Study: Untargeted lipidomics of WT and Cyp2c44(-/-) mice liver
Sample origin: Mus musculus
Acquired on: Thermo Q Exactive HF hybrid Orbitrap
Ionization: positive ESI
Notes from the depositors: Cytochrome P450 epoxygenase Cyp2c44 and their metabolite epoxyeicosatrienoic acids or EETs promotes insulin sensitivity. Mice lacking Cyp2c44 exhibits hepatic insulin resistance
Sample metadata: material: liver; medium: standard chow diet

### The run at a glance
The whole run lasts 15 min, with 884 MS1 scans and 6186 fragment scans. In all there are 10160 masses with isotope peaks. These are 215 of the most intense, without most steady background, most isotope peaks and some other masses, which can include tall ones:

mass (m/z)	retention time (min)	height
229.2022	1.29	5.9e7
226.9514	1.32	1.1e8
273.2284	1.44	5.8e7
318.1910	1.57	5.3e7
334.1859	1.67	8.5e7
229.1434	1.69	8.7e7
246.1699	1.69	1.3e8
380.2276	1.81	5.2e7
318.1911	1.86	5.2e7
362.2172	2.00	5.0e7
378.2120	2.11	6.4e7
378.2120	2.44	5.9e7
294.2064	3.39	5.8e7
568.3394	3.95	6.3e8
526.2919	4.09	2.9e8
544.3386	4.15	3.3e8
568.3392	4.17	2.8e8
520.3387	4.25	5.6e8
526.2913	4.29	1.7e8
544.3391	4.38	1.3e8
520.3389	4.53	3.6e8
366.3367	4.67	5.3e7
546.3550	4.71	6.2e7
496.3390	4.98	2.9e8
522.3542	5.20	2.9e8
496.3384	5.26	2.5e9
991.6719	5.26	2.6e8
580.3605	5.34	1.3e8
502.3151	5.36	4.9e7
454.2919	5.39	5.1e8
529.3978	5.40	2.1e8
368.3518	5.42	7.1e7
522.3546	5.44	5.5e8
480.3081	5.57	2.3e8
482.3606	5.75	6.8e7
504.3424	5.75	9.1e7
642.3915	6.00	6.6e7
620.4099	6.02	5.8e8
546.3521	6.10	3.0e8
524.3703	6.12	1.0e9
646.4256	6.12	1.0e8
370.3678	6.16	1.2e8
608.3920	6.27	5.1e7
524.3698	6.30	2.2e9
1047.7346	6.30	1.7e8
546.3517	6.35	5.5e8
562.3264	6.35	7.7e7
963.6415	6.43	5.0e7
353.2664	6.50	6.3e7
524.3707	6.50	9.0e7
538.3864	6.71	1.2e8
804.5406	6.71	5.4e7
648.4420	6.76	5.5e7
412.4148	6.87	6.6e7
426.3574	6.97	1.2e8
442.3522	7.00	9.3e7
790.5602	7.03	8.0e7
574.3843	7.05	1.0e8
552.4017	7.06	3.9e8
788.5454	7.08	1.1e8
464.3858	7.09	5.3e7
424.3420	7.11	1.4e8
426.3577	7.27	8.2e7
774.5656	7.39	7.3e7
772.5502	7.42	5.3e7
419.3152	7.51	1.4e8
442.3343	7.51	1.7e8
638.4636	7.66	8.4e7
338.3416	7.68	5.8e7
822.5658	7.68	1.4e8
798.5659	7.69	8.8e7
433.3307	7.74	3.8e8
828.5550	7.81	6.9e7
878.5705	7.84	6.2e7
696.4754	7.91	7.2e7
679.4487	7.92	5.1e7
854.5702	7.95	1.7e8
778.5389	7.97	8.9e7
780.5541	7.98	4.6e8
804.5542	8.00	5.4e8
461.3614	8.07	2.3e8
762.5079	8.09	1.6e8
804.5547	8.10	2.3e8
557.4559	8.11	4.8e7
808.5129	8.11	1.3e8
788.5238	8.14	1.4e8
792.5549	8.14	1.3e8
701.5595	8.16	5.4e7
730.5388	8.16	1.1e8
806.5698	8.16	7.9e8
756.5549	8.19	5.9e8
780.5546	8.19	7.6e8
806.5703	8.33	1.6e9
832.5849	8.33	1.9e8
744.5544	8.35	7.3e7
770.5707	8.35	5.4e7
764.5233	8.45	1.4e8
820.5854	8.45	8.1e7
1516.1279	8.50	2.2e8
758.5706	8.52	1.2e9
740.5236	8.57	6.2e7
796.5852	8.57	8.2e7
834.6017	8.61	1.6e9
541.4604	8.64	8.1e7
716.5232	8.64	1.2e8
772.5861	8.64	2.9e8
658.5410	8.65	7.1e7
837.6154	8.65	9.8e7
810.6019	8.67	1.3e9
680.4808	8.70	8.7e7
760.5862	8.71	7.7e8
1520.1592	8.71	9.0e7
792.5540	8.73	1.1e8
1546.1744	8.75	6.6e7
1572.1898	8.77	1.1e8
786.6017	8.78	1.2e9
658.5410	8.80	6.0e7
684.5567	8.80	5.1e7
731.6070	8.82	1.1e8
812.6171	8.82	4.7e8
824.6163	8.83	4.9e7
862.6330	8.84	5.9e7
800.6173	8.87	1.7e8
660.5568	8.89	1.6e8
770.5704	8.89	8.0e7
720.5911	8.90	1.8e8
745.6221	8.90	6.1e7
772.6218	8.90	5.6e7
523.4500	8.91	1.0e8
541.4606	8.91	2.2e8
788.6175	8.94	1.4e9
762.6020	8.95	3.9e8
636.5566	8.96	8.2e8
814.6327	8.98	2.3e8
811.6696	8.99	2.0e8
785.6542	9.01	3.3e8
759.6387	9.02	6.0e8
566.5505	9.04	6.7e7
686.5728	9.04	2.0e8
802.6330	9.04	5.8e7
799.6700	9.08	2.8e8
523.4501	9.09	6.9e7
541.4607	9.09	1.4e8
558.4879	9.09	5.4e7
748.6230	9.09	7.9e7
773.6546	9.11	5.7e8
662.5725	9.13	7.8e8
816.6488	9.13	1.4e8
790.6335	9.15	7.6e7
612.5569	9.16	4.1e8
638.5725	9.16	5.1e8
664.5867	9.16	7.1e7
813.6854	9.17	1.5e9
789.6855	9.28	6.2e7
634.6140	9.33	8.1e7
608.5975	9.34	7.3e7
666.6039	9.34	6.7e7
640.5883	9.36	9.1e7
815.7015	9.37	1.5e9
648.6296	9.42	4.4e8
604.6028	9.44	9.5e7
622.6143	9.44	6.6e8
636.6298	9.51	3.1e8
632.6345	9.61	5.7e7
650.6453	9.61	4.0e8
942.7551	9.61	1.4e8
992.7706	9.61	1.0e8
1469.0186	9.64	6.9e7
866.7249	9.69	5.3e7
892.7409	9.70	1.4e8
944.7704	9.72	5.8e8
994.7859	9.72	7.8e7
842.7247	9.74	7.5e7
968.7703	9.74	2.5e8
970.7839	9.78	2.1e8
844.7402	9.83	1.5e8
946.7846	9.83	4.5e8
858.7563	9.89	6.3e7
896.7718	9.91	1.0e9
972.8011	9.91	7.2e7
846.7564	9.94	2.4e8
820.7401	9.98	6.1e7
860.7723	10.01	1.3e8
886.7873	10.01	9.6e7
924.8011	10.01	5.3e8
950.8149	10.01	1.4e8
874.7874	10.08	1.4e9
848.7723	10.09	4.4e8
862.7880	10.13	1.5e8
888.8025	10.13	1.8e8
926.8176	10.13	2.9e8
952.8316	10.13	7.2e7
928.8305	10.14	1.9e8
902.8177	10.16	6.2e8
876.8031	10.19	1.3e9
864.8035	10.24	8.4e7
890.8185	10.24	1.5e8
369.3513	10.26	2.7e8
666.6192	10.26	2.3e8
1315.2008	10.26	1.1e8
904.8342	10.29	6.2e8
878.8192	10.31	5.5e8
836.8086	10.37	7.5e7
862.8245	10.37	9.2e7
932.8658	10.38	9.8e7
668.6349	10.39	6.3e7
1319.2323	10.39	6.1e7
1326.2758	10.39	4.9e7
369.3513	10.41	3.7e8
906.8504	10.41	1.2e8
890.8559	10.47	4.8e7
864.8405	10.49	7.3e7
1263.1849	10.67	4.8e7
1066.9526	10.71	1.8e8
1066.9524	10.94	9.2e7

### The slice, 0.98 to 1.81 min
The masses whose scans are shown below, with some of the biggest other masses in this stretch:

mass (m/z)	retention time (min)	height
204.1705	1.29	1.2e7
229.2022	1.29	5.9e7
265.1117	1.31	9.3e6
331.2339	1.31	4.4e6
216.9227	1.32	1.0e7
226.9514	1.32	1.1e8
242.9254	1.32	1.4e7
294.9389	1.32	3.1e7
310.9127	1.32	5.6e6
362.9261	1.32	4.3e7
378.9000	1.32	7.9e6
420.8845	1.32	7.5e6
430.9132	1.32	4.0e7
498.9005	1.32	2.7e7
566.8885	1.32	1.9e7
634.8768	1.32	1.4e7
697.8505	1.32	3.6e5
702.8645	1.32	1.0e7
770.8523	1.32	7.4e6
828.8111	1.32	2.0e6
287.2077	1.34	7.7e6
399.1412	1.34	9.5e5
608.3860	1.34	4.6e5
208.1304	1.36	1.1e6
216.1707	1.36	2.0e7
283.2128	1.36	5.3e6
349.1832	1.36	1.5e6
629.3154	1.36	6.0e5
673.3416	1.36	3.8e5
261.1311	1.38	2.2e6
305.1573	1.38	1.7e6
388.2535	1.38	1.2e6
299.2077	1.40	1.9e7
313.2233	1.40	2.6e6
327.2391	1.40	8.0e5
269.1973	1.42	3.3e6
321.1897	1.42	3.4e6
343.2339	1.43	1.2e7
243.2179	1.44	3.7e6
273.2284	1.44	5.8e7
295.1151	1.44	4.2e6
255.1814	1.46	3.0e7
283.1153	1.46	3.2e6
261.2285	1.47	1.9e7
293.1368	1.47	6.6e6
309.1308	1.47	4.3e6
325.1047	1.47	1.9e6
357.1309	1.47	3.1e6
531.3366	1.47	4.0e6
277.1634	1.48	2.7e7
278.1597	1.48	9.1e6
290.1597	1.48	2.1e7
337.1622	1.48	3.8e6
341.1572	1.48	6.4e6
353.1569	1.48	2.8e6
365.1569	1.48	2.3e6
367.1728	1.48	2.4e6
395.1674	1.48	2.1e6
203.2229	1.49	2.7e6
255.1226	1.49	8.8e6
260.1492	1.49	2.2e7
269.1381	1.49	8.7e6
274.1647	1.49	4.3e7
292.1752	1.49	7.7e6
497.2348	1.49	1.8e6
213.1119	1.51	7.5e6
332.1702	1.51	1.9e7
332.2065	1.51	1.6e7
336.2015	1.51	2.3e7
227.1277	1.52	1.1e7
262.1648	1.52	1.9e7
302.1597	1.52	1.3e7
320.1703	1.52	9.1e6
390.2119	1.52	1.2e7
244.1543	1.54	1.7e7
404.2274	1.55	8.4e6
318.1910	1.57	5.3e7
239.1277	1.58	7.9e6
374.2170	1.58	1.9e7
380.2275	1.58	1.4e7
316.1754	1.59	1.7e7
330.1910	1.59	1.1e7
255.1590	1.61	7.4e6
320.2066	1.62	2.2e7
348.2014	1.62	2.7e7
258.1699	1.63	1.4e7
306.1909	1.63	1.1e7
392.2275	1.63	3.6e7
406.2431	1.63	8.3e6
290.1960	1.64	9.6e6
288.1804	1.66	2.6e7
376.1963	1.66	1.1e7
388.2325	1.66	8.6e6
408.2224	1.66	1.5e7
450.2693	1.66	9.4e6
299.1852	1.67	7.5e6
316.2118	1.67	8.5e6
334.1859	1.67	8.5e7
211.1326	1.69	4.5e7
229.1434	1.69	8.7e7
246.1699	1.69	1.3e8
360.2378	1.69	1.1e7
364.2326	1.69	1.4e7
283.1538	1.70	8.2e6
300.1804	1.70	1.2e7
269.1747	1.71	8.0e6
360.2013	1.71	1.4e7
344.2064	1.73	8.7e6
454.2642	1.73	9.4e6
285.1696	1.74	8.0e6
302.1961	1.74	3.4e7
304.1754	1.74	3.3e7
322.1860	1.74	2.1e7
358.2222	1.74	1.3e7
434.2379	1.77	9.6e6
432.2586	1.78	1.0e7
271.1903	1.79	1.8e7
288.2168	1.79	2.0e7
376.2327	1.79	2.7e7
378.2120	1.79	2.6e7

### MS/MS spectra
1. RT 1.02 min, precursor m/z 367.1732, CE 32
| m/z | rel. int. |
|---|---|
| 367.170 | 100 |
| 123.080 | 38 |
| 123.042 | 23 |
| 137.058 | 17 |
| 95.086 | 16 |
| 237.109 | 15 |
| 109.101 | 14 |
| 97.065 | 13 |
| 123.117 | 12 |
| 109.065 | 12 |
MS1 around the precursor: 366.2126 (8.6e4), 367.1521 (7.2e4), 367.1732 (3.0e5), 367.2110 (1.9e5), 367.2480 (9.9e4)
Ion C17H28NaO7+, likely [M+Na]+ of C17H28O7; structure open. This ion alone may not settle the call. The spectrum may be mixed.
Fragment ions:
  367.170 = C17H28NaO7+ (precursor)
  237.109 = C11H18NaO4+ loss of C6H10O3
  137.058 = C6H10NaO2+
  123.042 = C5H8NaO2+
  109.101 = C8H13+
  109.065 = C7H9O+
  97.065 = C6H9O+
  95.086 = C7H11+

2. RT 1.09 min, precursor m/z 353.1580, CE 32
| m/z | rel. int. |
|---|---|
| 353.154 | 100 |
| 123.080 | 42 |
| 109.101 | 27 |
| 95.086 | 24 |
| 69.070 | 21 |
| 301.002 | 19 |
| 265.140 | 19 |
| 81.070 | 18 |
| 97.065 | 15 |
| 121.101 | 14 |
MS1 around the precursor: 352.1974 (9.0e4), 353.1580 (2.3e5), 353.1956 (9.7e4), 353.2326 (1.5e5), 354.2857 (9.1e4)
Ion C16H26NaO7+, likely [M+Na]+ of C16H26O7; structure open. This ion alone may not settle the call. The spectrum may be mixed.
Fragment ions:
  353.154 = C16H26NaO7+ (precursor)
  265.140 = C13H22NaO4+ loss of C3H4O3
  109.101 = C8H13+
  97.065 = C6H9O+
  95.086 = C7H11+
  81.070 = C6H9+
  69.070 = C5H9+

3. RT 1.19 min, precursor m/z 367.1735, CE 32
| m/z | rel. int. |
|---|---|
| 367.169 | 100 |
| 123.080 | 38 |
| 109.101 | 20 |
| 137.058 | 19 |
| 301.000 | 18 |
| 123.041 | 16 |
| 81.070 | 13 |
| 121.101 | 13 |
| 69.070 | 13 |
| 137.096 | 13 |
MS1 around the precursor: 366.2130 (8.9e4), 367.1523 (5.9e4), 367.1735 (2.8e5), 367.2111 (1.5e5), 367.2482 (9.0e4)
By mass alone: 109.101 C8H13+, 81.070 C6H9+, 69.070 C5H9+. Tentative formulas, best first: C17H28NaO7+, score 0.28. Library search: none. The spectrum may be mixed.

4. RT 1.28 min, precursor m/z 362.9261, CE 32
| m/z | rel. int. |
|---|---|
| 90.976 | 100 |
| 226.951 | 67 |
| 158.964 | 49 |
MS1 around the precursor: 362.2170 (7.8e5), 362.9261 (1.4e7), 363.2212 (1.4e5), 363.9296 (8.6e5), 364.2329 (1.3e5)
Reads as salt cluster ion.

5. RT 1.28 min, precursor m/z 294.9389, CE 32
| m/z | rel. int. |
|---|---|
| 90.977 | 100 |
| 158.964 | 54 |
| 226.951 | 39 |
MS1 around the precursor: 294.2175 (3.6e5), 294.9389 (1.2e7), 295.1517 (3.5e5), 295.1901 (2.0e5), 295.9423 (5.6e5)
Reads as salt cluster ion.

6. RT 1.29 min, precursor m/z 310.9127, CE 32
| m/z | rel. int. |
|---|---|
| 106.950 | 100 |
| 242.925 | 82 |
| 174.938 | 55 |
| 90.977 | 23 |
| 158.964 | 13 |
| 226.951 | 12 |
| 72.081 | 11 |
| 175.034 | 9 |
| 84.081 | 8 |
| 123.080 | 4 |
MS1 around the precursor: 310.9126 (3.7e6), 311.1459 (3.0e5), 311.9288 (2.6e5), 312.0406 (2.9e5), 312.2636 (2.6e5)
Reads as inorganic or metal-containing ion.

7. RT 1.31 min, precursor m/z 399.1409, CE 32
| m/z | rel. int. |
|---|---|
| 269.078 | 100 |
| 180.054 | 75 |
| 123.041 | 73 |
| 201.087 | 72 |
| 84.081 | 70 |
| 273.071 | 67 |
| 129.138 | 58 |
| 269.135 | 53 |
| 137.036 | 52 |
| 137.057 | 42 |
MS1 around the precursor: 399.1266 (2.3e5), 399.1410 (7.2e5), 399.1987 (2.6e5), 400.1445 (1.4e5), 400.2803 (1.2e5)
By mass alone: 129.138 C7H17N2+, 84.081 C5H10N+. Often a marker: 84.081 (lysine or pipecolate immonium); isomers are possible. No formula scored well. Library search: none.

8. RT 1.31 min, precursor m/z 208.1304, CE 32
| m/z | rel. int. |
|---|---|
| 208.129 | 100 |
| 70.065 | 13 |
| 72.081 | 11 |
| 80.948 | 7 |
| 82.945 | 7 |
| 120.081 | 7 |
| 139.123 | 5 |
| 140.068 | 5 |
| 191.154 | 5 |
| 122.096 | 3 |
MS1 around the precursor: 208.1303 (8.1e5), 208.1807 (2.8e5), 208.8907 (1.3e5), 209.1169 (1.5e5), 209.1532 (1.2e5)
Neutral losses: C5H8 to 140.068. By mass alone: 139.123 C8H15N2+, 72.081 C4H10N+, 70.065 C4H8N+. Often a marker: 70.065 (proline immonium); isomers are possible. No formula scored well. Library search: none.

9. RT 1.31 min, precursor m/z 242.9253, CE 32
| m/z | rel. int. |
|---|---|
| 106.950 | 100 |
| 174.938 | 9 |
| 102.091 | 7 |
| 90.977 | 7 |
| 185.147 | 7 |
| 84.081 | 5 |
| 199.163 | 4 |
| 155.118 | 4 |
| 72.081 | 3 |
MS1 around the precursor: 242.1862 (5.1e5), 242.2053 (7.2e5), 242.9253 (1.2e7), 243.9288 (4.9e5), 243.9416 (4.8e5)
Reads as inorganic or metal-containing ion.

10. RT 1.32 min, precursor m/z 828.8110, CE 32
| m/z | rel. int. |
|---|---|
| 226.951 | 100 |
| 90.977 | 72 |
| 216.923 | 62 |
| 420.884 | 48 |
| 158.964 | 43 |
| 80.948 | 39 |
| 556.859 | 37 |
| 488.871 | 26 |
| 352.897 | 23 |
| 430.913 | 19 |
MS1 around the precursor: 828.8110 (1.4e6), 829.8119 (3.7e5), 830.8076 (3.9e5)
Reads as salt cluster ion (C11H11O22ClNa13+).

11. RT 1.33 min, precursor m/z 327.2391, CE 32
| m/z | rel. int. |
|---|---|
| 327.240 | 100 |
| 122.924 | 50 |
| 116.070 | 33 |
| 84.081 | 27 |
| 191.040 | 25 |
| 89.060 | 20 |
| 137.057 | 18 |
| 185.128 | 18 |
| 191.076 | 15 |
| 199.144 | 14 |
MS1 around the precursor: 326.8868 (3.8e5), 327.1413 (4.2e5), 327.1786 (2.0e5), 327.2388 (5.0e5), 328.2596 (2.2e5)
By mass alone: 116.070 C5H10NO2+, 89.060 C4H9O2+, 84.081 C5H10N+. Often a marker: 89.060 (polyethylene glycol unit), 84.081 (lysine or pipecolate immonium); isomers are possible. No formula scored well. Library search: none. The spectrum may be mixed.

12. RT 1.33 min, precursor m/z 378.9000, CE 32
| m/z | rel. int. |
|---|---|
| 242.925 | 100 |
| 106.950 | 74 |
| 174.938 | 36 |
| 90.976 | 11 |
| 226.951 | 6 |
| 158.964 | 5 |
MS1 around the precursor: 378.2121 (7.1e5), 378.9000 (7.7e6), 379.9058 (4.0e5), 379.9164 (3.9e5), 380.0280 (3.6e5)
Reads as inorganic or metal-containing ion.

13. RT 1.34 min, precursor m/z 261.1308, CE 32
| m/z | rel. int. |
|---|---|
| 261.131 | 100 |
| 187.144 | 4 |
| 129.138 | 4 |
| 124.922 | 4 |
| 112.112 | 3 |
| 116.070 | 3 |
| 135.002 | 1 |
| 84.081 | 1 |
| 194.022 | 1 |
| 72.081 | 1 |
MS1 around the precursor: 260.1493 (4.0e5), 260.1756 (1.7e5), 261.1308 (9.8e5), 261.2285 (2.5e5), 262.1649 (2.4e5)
By mass alone: 129.138 C7H17N2+, 116.070 C5H10NO2+, 112.112 C7H14N+, 84.081 C5H10N+, 72.081 C4H10N+. Often a marker: 84.081 (lysine or pipecolate immonium); isomers are possible. No formula scored well. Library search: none.

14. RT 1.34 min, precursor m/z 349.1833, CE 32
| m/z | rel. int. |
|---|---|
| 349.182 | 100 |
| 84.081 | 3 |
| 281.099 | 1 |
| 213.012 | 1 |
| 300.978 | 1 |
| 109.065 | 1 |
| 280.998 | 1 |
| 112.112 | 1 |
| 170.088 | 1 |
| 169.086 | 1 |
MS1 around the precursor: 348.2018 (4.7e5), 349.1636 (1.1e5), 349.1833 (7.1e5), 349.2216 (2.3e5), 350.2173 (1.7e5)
By mass alone: 112.112 C7H14N+, 84.081 C5H10N+. Often a marker: 84.081 (lysine or pipecolate immonium); isomers are possible. No formula scored well. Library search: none.

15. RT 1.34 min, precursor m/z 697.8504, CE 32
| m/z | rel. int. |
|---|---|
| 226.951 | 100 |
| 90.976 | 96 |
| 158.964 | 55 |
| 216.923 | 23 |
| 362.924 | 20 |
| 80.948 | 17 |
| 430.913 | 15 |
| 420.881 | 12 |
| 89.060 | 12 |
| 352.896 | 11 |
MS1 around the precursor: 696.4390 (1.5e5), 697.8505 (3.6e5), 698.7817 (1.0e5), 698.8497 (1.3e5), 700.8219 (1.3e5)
Reads as inorganic or metal-containing ion.

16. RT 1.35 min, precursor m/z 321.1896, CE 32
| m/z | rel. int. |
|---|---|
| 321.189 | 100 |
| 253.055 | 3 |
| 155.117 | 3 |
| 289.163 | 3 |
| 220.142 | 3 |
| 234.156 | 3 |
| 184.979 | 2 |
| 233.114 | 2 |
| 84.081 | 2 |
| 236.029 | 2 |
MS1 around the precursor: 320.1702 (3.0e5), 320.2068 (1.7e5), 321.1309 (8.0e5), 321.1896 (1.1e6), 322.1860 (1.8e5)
Ion formula probably C14H26N4NaO3+.
Fragment ions:
  321.189 = C14H26N4NaO3+ (precursor)
  289.163 = C13H22N4NaO2+ loss of CH4O
  234.156 = C11H21N3NaO+ loss of C3H5NO2
  233.114 = C12H18NaO3+ loss of C2H8N4
  220.142 = C10H19N3NaO+ loss of C4H7NO2
  155.117 = C8H15N2O+ loss of C6H11N2NaO2
  84.081 = C5H10N+

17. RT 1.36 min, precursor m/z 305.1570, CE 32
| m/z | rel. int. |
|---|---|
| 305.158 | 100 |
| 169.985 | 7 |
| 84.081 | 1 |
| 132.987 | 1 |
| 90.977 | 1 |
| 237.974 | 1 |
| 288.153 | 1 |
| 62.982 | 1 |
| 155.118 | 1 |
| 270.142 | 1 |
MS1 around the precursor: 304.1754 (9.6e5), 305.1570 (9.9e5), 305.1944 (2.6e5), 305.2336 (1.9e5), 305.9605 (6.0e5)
By mass alone: 155.118 C8H15N2O+, 84.081 C5H10N+. Often a marker: 84.081 (lysine or pipecolate immonium); isomers are possible. No formula scored well. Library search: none.

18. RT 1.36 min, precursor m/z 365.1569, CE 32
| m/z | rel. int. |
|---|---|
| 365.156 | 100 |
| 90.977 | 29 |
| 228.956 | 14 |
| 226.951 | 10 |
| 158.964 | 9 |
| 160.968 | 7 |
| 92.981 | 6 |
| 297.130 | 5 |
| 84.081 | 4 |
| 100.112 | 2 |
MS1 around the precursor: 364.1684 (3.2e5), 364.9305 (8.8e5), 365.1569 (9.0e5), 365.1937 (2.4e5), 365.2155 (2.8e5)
By mass alone: 100.112 C6H14N+, 84.081 C5H10N+. No formula scored well. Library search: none. The spectrum may be mixed.

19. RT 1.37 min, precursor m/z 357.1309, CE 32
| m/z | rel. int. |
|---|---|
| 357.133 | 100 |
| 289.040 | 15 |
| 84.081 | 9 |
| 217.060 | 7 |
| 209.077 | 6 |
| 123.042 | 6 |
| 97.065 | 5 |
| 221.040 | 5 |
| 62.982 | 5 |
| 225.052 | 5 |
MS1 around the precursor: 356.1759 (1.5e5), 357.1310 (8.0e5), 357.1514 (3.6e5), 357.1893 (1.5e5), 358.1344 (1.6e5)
By mass alone: 84.081 C5H10N+. Often a marker: 84.081 (lysine or pipecolate immonium); isomers are possible. No formula scored well. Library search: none.

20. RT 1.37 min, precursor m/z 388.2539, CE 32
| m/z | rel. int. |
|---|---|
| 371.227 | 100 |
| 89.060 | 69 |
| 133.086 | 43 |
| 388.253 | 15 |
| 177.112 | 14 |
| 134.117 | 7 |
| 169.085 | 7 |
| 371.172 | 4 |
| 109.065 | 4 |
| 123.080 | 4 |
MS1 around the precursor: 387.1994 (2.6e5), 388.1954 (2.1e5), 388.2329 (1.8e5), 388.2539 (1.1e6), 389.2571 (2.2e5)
[M+NH4]+ of C16H34O9, probably Octaethylene glycol, OCCOCCOCCOCCOCCOCCOCCOCCO.
Fragment ions:
  388.253 = C16H38NO9+ (precursor)
  371.227 = C16H35O9+ loss of NH3
  177.112 = C8H17O4+ from *CCOCCOCCOCCO
  169.085 = C9H13O3+
  133.086 = C6H13O3+ from *CCOCCOCCO
  109.065 = C7H9O+
  89.060 = C4H9O2+ from *CCOCCO
Ranked candidates for C16H34O9 [M+NH4]+:
  Octaethylene glycol, OCCOCCOCCOCCOCCOCCOCCOCCO: 89%
  other: 11%

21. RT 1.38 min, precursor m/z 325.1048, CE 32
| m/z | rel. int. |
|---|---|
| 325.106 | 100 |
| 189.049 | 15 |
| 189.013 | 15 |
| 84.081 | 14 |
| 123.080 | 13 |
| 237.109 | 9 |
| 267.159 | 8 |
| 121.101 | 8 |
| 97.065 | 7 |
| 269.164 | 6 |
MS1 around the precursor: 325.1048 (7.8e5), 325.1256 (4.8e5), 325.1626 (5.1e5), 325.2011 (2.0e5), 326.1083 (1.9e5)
By mass alone: 84.081 C5H10N+. Often a marker: 84.081 (lysine or pipecolate immonium); isomers are possible. No formula scored well. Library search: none. The spectrum may be mixed.

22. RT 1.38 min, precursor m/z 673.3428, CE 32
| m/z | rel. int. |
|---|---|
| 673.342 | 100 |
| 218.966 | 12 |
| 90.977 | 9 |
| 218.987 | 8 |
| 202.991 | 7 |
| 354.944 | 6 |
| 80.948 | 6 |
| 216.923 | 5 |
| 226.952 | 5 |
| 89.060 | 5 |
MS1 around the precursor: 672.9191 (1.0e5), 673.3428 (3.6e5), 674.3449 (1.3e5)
By mass alone: 89.060 C4H9O2+. Often a marker: 89.060 (polyethylene glycol unit); isomers are possible. No formula scored well. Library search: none.

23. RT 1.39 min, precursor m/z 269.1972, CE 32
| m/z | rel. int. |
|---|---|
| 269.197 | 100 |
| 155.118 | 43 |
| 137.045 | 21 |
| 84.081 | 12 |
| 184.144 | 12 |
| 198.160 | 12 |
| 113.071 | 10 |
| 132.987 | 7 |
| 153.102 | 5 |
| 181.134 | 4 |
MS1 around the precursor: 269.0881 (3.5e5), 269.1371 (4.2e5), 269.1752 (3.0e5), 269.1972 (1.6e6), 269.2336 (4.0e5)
Ion formula probably C13H25N4O2+. This ion alone may not settle the call. The spectrum may be mixed.
Fragment ions:
  269.197 = C13H25N4O2+ (precursor)
  198.160 = C10H20N3O+ loss of C3H5NO
  184.144 = C9H18N3O+ loss of C4H7NO
  181.134 = C10H17N2O+ loss of C3H8N2O
  155.118 = C8H15N2O+ loss of C5H10N2O
  153.102 = C8H13N2O+ loss of C5H12N2O
  137.045 = C5H5N4O+
  113.071 = C5H9N2O+ loss of C8H16N2O
  84.081 = C5H10N+ loss of C8H15N3O2

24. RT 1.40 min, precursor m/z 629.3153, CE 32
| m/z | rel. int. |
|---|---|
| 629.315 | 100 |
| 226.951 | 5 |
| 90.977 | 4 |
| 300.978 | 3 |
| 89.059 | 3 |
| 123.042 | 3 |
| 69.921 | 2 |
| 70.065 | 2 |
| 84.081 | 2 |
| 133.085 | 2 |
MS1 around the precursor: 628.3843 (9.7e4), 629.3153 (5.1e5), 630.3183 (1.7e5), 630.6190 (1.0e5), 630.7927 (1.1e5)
By mass alone: 89.059 C4H9O2+, 84.081 C5H10N+, 70.065 C4H8N+. Often a marker: 89.059 (polyethylene glycol unit), 84.081 (lysine or pipecolate immonium), 70.065 (proline immonium); isomers are possible. No formula scored well. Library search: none.

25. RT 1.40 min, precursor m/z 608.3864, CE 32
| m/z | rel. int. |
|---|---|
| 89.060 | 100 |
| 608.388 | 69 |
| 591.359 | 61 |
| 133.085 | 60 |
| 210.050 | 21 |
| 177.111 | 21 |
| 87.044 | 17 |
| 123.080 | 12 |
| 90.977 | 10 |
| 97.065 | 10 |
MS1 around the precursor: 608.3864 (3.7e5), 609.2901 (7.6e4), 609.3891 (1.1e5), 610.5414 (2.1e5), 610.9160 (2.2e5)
[M+NH4]+ of C26H54O14, probably HO-PEG13-OH, OCCOCCOCCOCCOCCOCCOCCOCCOCCOCCOCCOCCOCCO.
Fragment ions:
  608.388 = C26H58NO14+ (precursor)
  591.359 = C26H55O14+ loss of NH3
  177.111 = C8H17O4+ from *CCOCCOCCOCCO
  133.085 = C6H13O3+ from *CCOCCOCCO
  97.065 = C6H9O+
  89.060 = C4H9O2+ from *CCOCCO
  87.044 = C4H7O2+
Ranked candidates for C26H54O14 [M+NH4]+:
  HO-PEG13-OH, OCCOCCOCCOCCOCCOCCOCCOCCOCCOCCOCCOCCOCCO: 85%
  other: 15%

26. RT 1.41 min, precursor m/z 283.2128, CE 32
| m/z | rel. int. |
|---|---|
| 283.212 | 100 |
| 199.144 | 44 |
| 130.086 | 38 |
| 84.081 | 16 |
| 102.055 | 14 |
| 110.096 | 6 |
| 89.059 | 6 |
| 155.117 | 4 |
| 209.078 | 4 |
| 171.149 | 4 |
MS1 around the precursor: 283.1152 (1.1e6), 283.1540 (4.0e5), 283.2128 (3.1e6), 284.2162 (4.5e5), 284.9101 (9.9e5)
By mass alone: 110.096 C7H12N+, 102.055 C4H8NO2+, 84.081 C5H10N+. Often a marker: 84.081 (lysine or pipecolate immonium); isomers are possible. No formula scored well. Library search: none.

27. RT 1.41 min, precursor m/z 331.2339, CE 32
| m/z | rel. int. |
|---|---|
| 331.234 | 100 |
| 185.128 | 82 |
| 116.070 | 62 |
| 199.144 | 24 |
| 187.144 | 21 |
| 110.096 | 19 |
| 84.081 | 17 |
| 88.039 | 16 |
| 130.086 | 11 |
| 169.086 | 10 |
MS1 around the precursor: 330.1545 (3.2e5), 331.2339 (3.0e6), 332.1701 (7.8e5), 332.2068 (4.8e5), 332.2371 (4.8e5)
By mass alone: 116.070 C5H10NO2+, 110.096 C7H12N+, 88.039 C3H6NO2+, 84.081 C5H10N+. Often a marker: 84.081 (lysine or pipecolate immonium); isomers are possible. Tentative formulas, best first: C15H31N4O4+, score 0.39. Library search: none.

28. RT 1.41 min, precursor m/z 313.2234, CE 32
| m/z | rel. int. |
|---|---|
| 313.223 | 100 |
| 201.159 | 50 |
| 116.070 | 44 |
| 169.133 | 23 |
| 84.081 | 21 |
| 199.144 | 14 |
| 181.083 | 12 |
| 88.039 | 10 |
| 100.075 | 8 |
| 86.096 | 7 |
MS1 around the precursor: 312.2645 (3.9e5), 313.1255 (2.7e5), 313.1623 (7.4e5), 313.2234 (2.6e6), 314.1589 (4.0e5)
By mass alone: 116.070 C5H10NO2+, 88.039 C3H6NO2+, 86.096 C5H12N+, 84.081 C5H10N+. Often a marker: 84.081 (lysine or pipecolate immonium); isomers are possible. Tentative formulas, best first: C15H29N4O3+, score 0.42. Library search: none.

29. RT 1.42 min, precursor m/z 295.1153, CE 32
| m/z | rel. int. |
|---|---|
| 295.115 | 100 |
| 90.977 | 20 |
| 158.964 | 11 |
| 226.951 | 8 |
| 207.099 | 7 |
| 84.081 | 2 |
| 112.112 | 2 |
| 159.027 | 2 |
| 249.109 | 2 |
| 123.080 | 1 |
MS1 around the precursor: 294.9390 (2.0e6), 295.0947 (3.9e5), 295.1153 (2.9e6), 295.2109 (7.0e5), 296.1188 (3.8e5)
By mass alone: 112.112 C7H14N+, 84.081 C5H10N+. No formula scored well. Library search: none. The spectrum may be mixed.

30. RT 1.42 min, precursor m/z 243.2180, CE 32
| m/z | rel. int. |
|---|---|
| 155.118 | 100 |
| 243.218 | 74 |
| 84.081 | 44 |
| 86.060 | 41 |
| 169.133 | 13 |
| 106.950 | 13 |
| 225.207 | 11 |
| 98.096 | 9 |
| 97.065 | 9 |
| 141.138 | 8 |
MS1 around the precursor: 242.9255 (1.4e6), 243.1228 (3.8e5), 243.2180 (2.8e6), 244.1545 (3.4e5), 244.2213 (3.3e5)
Ion formula probably C12H27N4O+.
Fragment ions:
  243.218 = C12H27N4O+ (precursor)
  225.207 = C12H25N4+ loss of H2O
  169.133 = C9H17N2O+ loss of C3H10N2
  155.118 = C8H15N2O+ loss of C4H12N2
  141.138 = C8H17N2+ loss of C4H10N2O
  98.096 = C6H12N+ loss of C6H15N3O
  97.065 = C6H9O+ loss of C6H18N4
  86.060 = C4H8NO+ loss of C8H19N3
  84.081 = C5H10N+ loss of C7H17N3O
Ranked candidates for C12H26N4O [M+H]+:
  O=C1CNCCCNCCCCNCCCN1 (in silico): 9%
  O=CN1CCCNCCCNCCNCCC1 (in silico): 3%
  other: 88%

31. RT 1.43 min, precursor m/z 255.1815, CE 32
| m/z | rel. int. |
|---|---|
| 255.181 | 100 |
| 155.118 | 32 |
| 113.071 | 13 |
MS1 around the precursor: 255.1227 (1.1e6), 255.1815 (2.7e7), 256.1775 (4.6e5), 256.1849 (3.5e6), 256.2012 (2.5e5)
Ion C12H23N4O2+, likely [M+H]+ of C12H22N4O2; structure open.
Fragment ions:
  255.181 = C12H23N4O2+ (precursor)
  155.118 = C8H15N2O+ loss of C4H8N2O
  113.071 = C5H9N2O+ loss of C7H14N2O
Ranked candidates for C12H22N4O2 [M+H]+:
  O=C1NCCCN1CCCCN1CCCNC1=O (in silico): 14%
  CN1CCN(CCCCN2CCN(C)C2=O)C1=O (in silico): 3%
  other: 83%

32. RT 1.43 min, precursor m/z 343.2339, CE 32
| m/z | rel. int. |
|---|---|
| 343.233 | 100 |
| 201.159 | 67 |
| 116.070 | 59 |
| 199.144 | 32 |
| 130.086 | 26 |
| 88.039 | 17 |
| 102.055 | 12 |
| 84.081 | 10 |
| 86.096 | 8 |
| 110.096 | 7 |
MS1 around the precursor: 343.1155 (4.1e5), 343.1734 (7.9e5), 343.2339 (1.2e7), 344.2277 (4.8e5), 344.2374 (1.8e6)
By mass alone: 116.070 C5H10NO2+, 110.096 C7H12N+, 102.055 C4H8NO2+, 88.039 C3H6NO2+, 86.096 C5H12N+, 84.081 C5H10N+. Tentative formulas, best first: C16H31N4O4+, score 0.40. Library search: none.

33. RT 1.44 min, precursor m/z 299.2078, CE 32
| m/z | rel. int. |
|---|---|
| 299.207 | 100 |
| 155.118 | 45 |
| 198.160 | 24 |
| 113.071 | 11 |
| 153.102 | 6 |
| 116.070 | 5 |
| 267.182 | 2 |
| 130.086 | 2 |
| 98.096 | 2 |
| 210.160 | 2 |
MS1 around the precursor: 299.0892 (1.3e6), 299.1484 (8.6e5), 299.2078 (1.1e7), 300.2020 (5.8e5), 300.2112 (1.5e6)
By mass alone: 116.070 C5H10NO2+, 113.071 C5H9N2O+, 98.096 C6H12N+. Tentative formulas, best first: C14H27N4O3+, score 0.44. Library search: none.

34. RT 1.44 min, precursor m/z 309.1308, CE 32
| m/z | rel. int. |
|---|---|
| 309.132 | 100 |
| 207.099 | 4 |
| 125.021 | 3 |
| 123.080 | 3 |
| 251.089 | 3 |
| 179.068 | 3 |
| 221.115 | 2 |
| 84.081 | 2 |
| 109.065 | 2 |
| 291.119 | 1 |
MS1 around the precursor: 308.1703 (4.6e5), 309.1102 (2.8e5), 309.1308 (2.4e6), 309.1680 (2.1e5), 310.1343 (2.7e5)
Neutral losses: H2O to 291.119. By mass alone: 109.065 C7H9O+, 84.081 C5H10N+. Often a marker: 84.081 (lysine or pipecolate immonium); isomers are possible. No formula scored well. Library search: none.

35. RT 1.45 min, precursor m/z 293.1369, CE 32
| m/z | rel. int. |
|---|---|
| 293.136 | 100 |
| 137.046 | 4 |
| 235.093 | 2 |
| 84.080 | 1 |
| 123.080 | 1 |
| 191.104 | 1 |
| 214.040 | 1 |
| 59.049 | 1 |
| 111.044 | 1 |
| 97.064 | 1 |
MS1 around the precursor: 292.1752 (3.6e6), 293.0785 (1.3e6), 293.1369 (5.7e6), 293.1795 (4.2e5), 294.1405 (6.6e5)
Comes out with scan 31, and together they fit one molecule, C12H22N4O2, as [M+H]+ there and [M+K]+ here. The ion is then C12H22KN4O2+.
Fragment ions:
  293.136 = C12H22KN4O2+ (precursor)
  137.046 = C5H5N4O+
  111.044 = C6H7O2+ loss of C6H15KN4
  97.064 = C6H9O+ loss of C6H13KN4O
  84.080 = C5H10N+
  59.049 = C3H7O+

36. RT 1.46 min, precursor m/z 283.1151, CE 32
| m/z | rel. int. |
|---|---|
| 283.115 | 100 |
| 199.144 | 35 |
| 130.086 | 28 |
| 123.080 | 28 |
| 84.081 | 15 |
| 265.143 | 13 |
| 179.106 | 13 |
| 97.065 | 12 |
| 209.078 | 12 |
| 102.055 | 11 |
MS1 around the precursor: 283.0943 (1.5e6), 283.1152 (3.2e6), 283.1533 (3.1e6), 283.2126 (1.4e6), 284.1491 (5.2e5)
By mass alone: 102.055 C4H8NO2+, 84.081 C5H10N+. Often a marker: 84.081 (lysine or pipecolate immonium); isomers are possible. No formula scored well. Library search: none. The spectrum may be mixed.

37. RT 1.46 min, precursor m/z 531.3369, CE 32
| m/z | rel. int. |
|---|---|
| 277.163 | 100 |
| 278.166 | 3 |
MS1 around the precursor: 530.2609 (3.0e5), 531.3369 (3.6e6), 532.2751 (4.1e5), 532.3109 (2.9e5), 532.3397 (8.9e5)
Comes out with scan 31, and together they fit one molecule, C12H22N4O2, as [M+H]+ there and [2M+Na]+ here. The ion is then C24H44N8NaO4+.

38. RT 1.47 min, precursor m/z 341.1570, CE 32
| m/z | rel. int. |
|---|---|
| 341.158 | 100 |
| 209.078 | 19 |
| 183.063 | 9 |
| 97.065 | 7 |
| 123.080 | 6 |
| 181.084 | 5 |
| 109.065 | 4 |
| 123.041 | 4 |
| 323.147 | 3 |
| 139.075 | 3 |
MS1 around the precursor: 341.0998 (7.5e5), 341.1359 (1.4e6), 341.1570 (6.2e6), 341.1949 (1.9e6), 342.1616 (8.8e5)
Ion formula probably C15H26NaO7+.
Fragment ions:
  341.158 = C15H26NaO7+ (precursor)
  323.147 = C15H24NaO6+ loss of H2O
  209.078 = C9H14NaO4+ loss of C6H12O3
  183.063 = C7H12NaO4+ loss of C8H14O3
  181.084 = C8H14NaO3+ loss of C7H12O4
  139.075 = C8H11O2+
  123.041 = C5H8NaO2+
  109.065 = C7H9O+
  97.065 = C6H9O+

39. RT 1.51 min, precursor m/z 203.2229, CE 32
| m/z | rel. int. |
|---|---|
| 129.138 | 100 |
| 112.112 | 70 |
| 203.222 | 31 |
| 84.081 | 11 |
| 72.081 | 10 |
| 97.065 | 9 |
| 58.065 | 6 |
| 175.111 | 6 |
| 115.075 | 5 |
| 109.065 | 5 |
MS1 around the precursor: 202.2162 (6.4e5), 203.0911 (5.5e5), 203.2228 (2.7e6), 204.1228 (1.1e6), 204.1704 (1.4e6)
[M+H]+ of C10H26N4; best candidate, uncertain: Spermine, NCCCNCCCCNCCCN. This scan alone may not settle the call.
Fragment ions:
  203.222 = C10H27N4+ (precursor)
  129.138 = C7H17N2+ loss of C3H10N2
  84.081 = C5H10N+
  72.081 = C4H10N+ loss of C6H17N3
  58.065 = C3H8N+ loss of C7H19N3
Ranked candidates for C10H26N4 [M+H]+:
  Spermine, NCCCNCCCCNCCCN: 51%
  other: 49%

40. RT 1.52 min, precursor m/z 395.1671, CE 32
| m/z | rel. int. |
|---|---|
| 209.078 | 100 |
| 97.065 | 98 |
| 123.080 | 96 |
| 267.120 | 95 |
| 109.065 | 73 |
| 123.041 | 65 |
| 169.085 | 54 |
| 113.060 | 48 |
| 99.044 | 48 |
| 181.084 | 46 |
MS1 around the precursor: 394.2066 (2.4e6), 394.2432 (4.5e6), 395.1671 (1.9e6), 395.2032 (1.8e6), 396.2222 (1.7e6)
No formula scored well. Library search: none. The spectrum may be mixed.

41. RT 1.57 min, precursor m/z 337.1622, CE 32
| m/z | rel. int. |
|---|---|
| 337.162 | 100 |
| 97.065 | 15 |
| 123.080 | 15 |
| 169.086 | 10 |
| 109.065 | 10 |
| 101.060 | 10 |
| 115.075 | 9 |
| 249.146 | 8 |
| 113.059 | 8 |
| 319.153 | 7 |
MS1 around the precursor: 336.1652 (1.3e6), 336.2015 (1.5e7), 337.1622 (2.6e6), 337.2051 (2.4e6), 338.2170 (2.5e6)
Ion formula probably C16H26NaO6+. The spectrum may be mixed.
Fragment ions:
  337.162 = C16H26NaO6+ (precursor)
  319.153 = C16H24NaO5+ loss of H2O
  249.146 = C13H22NaO3+ loss of C3H4O3
  169.086 = C9H13O3+ loss of C7H13NaO3
  115.075 = C6H11O2+
  113.059 = C6H9O2+
  109.065 = C7H9O+
  101.060 = C5H9O2+
  97.065 = C6H9O+

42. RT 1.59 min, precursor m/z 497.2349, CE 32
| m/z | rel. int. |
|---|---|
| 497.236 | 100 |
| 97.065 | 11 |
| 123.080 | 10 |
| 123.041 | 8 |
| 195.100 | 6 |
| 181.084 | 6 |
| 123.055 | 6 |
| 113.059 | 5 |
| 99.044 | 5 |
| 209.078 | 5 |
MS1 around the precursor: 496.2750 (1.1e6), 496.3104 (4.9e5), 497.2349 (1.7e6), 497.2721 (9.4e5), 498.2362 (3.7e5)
No formula scored well. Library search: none.

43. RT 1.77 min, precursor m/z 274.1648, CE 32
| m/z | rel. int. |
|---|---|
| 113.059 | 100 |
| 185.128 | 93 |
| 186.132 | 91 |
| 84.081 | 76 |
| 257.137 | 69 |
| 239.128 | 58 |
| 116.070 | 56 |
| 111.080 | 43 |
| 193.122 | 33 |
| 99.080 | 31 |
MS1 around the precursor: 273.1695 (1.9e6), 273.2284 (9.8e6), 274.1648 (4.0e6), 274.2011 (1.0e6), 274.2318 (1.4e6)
Ion formula probably C13H24NO5+.
Fragment ions:
  257.137 = C13H21O5+ loss of NH3
  239.128 = C13H19O4+ loss of H2O + NH3
  193.122 = C12H17O2+
  113.059 = C6H9O2+ loss of C7H15NO3
  111.080 = C7H11O+ loss of C6H13NO4
  99.080 = C6H11O+ loss of C7H13NO4

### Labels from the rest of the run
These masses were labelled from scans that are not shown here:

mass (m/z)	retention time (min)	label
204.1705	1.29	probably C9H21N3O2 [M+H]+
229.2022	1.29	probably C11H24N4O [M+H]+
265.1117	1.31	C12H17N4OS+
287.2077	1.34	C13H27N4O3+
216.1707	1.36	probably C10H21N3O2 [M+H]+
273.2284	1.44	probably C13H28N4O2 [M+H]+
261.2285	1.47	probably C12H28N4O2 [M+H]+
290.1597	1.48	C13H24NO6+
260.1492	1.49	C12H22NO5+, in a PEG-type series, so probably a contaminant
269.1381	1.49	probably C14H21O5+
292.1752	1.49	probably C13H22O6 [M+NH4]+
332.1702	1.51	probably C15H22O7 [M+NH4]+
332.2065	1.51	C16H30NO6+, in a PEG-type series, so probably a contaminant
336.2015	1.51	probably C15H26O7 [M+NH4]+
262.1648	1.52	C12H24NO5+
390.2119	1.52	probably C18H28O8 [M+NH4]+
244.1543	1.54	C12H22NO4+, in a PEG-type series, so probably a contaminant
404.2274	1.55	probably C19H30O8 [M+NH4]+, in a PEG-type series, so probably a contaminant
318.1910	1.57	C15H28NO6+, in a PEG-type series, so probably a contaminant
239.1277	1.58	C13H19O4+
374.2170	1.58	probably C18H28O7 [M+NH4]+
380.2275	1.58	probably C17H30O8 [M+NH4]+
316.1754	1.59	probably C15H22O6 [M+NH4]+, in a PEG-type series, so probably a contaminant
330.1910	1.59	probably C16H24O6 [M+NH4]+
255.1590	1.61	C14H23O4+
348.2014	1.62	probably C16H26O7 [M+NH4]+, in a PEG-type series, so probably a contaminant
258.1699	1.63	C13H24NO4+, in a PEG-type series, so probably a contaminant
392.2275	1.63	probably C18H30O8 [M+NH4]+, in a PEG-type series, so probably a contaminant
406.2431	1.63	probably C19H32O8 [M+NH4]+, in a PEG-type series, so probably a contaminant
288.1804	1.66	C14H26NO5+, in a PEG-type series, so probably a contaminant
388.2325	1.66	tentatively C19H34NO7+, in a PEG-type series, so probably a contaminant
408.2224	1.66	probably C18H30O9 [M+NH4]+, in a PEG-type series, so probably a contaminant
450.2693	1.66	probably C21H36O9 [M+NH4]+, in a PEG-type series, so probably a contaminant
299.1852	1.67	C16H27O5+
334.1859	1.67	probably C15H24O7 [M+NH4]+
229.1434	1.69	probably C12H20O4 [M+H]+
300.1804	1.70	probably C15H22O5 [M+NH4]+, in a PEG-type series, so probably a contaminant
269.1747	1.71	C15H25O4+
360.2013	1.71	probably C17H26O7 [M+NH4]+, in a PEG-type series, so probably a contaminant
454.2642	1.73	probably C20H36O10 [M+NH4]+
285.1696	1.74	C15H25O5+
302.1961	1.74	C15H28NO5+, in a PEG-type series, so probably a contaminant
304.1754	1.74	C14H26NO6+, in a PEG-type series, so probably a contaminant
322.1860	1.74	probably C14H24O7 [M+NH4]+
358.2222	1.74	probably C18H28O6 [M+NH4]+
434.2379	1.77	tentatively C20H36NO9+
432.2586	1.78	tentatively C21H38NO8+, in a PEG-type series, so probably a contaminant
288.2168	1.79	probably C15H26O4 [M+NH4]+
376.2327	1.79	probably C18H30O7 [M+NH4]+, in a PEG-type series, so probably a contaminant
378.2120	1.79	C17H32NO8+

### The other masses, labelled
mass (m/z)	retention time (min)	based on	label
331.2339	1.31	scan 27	unknown
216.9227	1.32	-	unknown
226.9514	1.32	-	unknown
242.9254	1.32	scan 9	probably an inorganic or metal-containing ion
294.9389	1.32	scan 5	probably a salt cluster ion
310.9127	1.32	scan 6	probably an inorganic or metal-containing ion
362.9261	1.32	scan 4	probably a salt cluster ion
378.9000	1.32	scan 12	probably an inorganic or metal-containing ion
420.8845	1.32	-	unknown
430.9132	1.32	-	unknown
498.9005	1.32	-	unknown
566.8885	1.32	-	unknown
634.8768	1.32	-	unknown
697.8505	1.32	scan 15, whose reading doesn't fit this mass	unknown
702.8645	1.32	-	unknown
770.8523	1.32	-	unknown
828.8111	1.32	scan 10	probably a salt cluster ion
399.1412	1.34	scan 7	unknown
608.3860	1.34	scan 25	likely HO-PEG13-OH, C26H54O14 [M+NH4]+, usually a lab contaminant
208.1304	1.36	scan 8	unknown
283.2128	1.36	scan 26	unknown
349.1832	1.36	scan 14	unknown
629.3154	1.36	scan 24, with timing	probably [M+K]+ of the molecule that gives 608.3860 (likely HO-PEG13-OH), usually a lab contaminant
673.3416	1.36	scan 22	unknown
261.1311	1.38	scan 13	unknown
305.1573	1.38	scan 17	unknown
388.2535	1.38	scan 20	likely Octaethylene glycol, C16H34O9 [M+NH4]+, usually a lab contaminant
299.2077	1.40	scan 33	unknown
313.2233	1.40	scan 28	unknown
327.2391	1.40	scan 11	unknown
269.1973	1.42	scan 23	tentatively C13H25N4O2+ (the spectrum may be mixed)
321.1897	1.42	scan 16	tentatively C14H26N4NaO3+
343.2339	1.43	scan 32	unknown
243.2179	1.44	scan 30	tentatively C12H27N4O+
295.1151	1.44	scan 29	unknown
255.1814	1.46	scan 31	probably C12H22N4O2 [M+H]+
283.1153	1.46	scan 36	unknown
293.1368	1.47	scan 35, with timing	probably [M+K]+ of the molecule that gives 255.1814 (C12H22N4O2)
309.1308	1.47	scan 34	unknown
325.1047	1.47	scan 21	unknown
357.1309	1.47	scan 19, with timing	probably [M+K]+ of the molecule that gives 336.2015 (C15H26O7)
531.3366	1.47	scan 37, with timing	probably [2M+Na]+ of the molecule that gives 255.1814 (C12H22N4O2)
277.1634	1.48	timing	probably [M+Na]+ of the molecule that gives 255.1814 (C12H22N4O2)
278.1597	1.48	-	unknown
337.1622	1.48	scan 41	tentatively C16H26NaO6+ (the spectrum may be mixed)
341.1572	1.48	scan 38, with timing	probably [M+Na]+ of the molecule that gives 336.2015 (C15H26O7)
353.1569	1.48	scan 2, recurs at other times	probably C16H26O7 [M+Na]+ (the spectrum may be mixed) (perhaps background, or a peak's tail)
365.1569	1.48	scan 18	unknown
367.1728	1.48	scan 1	probably C17H28O7 [M+Na]+ (the spectrum may be mixed)
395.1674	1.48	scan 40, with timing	probably [M+Na]+ of the molecule that gives 390.2119 (C18H28O8)
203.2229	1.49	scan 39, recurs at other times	tentatively Spermine, C10H26N4 [M+H]+ (perhaps background, or a peak's tail)
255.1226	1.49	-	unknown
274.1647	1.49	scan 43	tentatively C13H24NO5+, in a PEG-type series, so probably a contaminant
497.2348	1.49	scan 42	unknown
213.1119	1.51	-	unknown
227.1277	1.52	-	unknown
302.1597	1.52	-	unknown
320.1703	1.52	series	likely a PEG-type polymer or detergent, in a series 44.026 Da apart in neutral mass
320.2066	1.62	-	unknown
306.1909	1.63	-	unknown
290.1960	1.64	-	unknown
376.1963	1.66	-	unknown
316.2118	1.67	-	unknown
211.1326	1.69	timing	probably [M+H-H2O]+ of the molecule that gives 229.1434 (C12H20O4)
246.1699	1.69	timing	probably [M+NH4]+ of the molecule that gives 229.1434 (C12H20O4)
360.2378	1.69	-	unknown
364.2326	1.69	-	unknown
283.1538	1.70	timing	probably [M+H]+ of the molecule that gives 300.1804 (C15H22O5), in a PEG-type series, so probably a contaminant
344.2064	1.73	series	likely a PEG-type polymer or detergent, in a series 44.026 Da apart in neutral mass
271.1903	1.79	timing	probably [M+H]+ of the molecule that gives 288.2168 (C15H26O4)

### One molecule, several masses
- At 1.34 min, 2 masses probably come from one molecule, likely HO-PEG13-OH (C26H54O14), usually a lab contaminant: 608.3860 [M+NH4]+ and 629.3154 [M+K]+.
- At 1.46 min, 4 masses probably come from one molecule, C12H22N4O2: 255.1814 [M+H]+, 277.1634 [M+Na]+, 293.1368 [M+K]+ and 531.3366 [2M+Na]+.
- At 1.51 min, 3 masses probably come from one molecule, C15H26O7: 336.2015 [M+NH4]+, 341.1572 [M+Na]+ and 357.1309 [M+K]+.
- At 1.52 min, 2 masses probably come from one molecule, C18H28O8: 390.2119 [M+NH4]+ and 395.1674 [M+Na]+.
- At 1.69 min, 3 masses probably come from one molecule, C12H20O4: 229.1434 [M+H]+, 246.1699 [M+NH4]+ and 211.1326 [M+H-H2O]+.
- At 1.70 min, 2 masses probably come from one molecule, C15H22O5, in a PEG-type series, so probably a contaminant: 300.1804 [M+NH4]+ and 283.1538 [M+H]+.
- At 1.79 min, 2 masses probably come from one molecule, C15H26O4: 288.2168 [M+NH4]+ and 271.1903 [M+H]+.